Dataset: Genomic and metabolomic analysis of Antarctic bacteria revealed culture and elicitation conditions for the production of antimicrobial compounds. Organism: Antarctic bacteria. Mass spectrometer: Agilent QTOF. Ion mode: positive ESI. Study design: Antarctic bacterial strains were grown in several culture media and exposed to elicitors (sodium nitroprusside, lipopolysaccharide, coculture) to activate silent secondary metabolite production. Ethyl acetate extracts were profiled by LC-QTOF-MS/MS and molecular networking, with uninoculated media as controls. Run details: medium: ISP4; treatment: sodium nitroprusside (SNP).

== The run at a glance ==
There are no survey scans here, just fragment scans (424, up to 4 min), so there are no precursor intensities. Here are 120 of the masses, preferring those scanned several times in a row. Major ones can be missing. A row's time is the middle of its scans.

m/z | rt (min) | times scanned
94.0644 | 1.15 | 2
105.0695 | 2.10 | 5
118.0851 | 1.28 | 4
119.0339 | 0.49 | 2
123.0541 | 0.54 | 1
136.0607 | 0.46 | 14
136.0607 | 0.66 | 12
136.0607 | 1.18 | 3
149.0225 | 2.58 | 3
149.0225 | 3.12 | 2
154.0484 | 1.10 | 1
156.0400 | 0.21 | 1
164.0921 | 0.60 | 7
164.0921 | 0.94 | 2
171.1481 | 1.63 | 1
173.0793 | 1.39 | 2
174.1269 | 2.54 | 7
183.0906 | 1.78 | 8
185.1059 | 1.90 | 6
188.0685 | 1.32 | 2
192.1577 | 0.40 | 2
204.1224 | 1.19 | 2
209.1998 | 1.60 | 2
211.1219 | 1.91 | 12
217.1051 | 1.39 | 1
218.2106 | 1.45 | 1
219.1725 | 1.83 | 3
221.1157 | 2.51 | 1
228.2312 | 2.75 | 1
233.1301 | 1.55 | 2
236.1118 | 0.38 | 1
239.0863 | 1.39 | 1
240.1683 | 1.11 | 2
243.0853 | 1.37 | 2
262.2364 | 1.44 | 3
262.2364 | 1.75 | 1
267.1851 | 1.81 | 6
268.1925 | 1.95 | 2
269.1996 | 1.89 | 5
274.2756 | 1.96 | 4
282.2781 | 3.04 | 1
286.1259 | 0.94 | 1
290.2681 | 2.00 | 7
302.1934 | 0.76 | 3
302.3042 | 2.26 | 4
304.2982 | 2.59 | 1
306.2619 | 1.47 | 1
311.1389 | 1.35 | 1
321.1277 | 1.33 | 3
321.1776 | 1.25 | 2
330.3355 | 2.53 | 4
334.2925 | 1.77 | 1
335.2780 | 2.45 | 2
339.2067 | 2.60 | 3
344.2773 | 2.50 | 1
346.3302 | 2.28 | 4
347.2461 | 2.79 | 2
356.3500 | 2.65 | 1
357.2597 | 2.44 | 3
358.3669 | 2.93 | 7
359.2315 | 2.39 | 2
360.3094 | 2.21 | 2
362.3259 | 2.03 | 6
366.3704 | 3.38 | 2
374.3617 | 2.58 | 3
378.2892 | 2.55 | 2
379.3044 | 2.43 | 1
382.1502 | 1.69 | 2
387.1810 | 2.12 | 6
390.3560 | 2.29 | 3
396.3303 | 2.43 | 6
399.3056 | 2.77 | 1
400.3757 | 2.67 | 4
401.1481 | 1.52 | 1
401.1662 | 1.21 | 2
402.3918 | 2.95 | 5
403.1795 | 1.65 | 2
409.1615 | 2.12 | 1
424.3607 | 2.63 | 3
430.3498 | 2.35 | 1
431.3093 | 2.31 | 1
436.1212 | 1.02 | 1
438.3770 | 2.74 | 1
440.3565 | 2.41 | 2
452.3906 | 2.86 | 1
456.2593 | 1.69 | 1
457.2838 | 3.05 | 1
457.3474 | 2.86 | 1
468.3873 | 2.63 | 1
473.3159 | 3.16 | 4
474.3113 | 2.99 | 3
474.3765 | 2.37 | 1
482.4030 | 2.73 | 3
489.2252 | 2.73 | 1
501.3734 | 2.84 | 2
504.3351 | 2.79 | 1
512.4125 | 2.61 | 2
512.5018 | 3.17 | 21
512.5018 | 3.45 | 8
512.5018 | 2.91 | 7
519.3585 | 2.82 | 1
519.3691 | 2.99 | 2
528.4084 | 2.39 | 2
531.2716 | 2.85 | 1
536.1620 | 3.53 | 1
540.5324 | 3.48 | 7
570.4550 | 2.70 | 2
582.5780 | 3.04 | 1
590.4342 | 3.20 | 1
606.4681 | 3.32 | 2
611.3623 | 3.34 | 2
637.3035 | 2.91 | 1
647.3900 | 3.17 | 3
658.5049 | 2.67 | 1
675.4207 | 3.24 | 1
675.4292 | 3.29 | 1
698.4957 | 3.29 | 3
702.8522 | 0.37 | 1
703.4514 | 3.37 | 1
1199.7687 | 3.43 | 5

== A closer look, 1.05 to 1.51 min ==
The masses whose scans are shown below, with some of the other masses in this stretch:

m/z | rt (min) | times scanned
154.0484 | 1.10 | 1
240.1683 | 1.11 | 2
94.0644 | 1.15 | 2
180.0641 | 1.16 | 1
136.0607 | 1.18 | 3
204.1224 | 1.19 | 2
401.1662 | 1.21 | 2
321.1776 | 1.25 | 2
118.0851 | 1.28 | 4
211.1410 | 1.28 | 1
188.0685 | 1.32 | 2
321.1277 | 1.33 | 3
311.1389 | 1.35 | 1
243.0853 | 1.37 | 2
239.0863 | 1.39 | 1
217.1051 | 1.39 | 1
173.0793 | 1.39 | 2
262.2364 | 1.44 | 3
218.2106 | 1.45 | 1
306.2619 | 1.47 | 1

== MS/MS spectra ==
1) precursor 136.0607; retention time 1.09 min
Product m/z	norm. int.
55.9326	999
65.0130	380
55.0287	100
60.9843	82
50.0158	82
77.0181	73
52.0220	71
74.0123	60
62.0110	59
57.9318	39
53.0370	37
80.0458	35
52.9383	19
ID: Assigned ions: 65.0130 C3HN2+, 55.0287 C2H3N2+. Ion formula probably C5H6N5+. Much of the strong signal is not assigned to this ion.

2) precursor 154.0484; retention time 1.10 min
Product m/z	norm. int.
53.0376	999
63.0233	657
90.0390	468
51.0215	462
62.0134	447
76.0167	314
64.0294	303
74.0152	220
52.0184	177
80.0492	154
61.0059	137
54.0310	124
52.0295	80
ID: Assigned ions: 63.0233 C5H3+, 53.0376 C4H5+, 51.0215 C4H3+. C7H8NO3+; most likely C7H7NO3 as [M+H]+. No structure assigned. Likely class: Benzene and substituted derivatives.

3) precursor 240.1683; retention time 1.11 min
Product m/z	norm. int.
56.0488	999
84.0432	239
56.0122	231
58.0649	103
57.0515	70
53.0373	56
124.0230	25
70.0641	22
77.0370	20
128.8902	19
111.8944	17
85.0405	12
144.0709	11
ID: Ion formula probably C12H22N3O2+. A better scan would help confirm this.

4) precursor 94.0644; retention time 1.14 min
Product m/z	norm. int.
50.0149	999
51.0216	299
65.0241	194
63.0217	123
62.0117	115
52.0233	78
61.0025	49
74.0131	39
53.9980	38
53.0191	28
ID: Fragments: 63.0217 C5H3+, 51.0216 C4H3+. Composition C6H8N+; not identified further.

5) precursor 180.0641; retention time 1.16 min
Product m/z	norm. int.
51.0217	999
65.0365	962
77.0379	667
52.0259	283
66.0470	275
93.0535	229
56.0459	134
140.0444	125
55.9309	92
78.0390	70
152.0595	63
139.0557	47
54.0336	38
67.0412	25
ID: Assigned ions: 77.0379 C6H5+, 51.0217 C4H3+. Composition C9H10NO3+; not identified further.

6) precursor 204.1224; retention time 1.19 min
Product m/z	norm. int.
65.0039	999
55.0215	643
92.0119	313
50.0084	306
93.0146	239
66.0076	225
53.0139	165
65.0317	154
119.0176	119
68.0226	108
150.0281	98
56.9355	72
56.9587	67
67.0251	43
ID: Ion formula probably C10H14N5+. A better scan would help confirm this. Much of the strong signal is not assigned to this ion.

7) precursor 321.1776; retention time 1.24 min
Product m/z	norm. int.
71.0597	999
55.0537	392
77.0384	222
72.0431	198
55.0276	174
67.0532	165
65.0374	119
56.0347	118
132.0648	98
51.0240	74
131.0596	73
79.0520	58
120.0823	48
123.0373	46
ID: Small ions: 77.0384 C6H5+, 72.0431 C3H6NO+, 71.0597 C3H7N2+, 55.0537 C4H7+, 55.0276 C2H3N2+.

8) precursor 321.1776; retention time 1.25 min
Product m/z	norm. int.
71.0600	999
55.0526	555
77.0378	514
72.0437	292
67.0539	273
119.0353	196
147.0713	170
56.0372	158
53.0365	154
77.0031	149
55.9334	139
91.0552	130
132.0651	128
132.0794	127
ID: Small ions: 132.0651 C5H10NO3+, 72.0437 C3H6NO+, 71.0600 C3H7N2+, 55.0526 C4H7+.

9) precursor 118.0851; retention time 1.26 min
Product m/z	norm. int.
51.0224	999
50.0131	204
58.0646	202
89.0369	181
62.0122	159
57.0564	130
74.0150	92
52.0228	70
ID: Precursor loses C2H4O2 to 58.0646. Composition C5H12NO2+; not identified further. A better scan would help confirm this.

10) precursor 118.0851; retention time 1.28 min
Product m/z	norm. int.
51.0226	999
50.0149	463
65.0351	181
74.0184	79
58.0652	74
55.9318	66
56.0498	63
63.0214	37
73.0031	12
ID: Assigned ions: 58.0652 C3H8N+, 56.0498 C3H6N+, 51.0226 C4H3+. Ion formula probably C5H12NO2+. Likely class: Carboxylic acids and derivatives.

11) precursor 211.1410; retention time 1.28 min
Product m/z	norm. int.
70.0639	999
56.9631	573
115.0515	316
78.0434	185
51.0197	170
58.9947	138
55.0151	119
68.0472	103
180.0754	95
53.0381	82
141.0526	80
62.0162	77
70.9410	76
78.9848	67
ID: C11H19N2O2+; most likely C11H18N2O2 as [M+H]+. No structure assigned. A better scan would help confirm this.
Chance of each structure for C11H18N2O2 [M+H]+: Cyclo(proline-leucine), CC(C)CC1NC(=O)C2CCCN2C1=O: 0.18; something else: 0.82

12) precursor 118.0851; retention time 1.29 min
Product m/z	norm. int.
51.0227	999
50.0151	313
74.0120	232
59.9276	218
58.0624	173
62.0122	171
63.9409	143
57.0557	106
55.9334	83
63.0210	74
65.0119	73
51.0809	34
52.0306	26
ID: Composition C5H12NO2+; not identified further. A better scan would help confirm this.

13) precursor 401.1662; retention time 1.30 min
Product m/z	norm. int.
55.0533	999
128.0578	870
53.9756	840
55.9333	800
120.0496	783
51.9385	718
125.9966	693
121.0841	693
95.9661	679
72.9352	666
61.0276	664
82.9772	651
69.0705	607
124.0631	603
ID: Small ions: 121.0841 C5H13O3+, 69.0705 C5H9+, 61.0276 C2H5O2+, 55.0533 C4H7+.

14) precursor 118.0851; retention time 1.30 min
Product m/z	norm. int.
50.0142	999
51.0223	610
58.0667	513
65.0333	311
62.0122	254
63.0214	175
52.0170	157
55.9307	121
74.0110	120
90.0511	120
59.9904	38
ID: Composition C5H12NO2+; not identified further. A better scan would help confirm this.

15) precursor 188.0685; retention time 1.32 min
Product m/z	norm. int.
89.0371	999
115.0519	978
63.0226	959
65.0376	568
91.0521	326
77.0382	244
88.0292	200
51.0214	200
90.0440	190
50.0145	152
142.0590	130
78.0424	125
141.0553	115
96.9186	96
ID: Composition C11H10NO2+; not identified further.

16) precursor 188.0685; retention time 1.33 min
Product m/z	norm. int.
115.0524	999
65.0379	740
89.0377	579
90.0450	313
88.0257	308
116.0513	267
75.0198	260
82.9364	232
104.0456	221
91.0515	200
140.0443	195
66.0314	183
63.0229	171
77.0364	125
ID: Composition C11H10NO2+; not identified further. A better scan would help confirm this.

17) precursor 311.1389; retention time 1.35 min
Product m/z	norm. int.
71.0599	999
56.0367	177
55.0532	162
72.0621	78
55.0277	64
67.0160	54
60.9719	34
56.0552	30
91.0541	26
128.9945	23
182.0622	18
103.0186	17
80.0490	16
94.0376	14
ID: C18H19N2O3+; most likely C18H18N2O3 as [M+H]+. No structure assigned. A better scan would help confirm this.
Chance of each structure for C18H18N2O3 [M+H]+: cyclo(L-Tyr-Phe), O=C1NC(Cc2ccc(O)cc2)C(=O)NC1Cc1ccccc1: 0.27; something else: 0.73

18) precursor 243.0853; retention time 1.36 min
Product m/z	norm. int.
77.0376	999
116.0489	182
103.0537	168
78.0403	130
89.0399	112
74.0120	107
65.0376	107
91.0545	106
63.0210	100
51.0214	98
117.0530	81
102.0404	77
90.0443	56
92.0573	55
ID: Peaks explained: 116.0489 C8H6N+, 103.0537 C8H7+, 77.0376 C6H5+. [M+H]+ of C12H10N4O2. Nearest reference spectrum lumichrome, Cc1cc2nc3[nH]c(=O)[nH]c(=O)c3nc2cc1C; the fit is partial, so an isomer is as likely. (Organoheterocyclic compounds / Pteridines and derivatives)

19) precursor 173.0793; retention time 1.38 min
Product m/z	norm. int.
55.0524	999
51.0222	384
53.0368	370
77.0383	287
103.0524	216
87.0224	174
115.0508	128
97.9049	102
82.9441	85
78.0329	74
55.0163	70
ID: Ion formula probably C8H13O4+. A better scan would help confirm this.

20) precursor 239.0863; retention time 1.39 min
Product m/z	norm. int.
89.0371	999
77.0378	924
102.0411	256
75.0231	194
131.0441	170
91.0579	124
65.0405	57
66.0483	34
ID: Ranked ion formulas (unconfirmed): C7H15N2O7+, score 0.23.

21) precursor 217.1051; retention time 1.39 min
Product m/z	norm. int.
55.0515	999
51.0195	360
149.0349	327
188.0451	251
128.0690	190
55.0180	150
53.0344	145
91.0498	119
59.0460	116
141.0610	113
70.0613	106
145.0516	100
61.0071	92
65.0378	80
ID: Precursor loses C6H10O5 to 55.0515. Small ions: 55.0180 C3H3O+.

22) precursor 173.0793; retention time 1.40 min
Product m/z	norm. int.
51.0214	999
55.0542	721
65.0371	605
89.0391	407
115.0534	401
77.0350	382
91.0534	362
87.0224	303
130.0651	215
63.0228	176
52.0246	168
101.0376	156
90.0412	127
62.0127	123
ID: C8H13O4+; most likely C8H12O4 as [M+H]+. No structure assigned. A better scan would help confirm this.
Chance of each structure for C8H12O4 [M+H]+: 1,4-Cyclohexanedicarboxylic acid, O=C(O)C1CCC(C(=O)O)CC1: 0.19; O=C1CC2C(CC(O)C2CO)O1: 0.04; something else: 0.77

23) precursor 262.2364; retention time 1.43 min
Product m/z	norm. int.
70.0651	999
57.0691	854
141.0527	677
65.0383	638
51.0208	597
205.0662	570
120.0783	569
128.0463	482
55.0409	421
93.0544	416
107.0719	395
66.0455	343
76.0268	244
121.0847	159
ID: C14H32NO3+; most likely C14H31NO3 as [M+H]+. No structure assigned. A better scan would help confirm this.

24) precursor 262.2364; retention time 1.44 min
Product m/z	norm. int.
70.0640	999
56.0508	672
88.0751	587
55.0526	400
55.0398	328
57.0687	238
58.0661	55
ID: Peaks explained: 88.0751 C4H10NO+, 70.0640 C4H8N+, 56.0508 C3H6N+. C14H32NO3+; most likely C14H31NO3 as [M+H]+. No structure assigned.

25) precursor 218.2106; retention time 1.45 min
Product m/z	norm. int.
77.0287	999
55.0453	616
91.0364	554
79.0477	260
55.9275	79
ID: Ion formula probably C12H28NO2+. Much of the strong signal is not assigned to this ion.

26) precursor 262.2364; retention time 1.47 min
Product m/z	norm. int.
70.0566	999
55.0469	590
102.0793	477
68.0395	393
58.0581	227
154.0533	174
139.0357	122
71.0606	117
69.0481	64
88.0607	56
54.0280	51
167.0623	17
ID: Composition C14H32NO3+; not identified further. A better scan would help confirm this. Much of the strong signal is not assigned to this ion.

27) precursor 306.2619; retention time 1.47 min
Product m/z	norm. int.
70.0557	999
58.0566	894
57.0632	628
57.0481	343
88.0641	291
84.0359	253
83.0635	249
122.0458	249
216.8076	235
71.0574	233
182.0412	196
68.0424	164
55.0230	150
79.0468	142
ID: Ion formula probably C16H36NO4+. A better scan would help confirm this. Much of the strong signal is not assigned to this ion.

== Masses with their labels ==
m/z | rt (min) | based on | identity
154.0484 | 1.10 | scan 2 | probably C7H7NO3 [M+H]+
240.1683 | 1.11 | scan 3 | tentatively C12H22N3O2+
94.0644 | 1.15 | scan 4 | C6H8N+
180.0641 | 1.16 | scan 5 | C9H10NO3+
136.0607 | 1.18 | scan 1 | tentatively C5H6N5+ (the spectrum may be mixed)
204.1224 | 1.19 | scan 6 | tentatively C10H14N5+ (the spectrum may be mixed)
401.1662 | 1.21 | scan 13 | no label
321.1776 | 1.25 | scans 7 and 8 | no label
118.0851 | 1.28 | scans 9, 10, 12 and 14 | probably C5H12NO2+
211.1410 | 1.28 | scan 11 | probably C11H18N2O2 [M+H]+
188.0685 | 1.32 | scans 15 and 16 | C11H10NO2+
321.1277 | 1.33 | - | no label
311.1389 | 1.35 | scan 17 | probably C18H18N2O3 [M+H]+
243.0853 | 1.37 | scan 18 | tentatively lumichrome or an isomer, C12H10N4O2 [M+H]+
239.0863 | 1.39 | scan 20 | no label
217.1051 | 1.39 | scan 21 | no label
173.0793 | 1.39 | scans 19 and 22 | probably C8H12O4 [M+H]+
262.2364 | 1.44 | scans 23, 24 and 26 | probably C14H31NO3 [M+H]+
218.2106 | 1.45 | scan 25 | tentatively C12H28NO2+ (the spectrum may be mixed)
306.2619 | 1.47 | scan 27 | tentatively C16H36NO4+ (the spectrum may be mixed)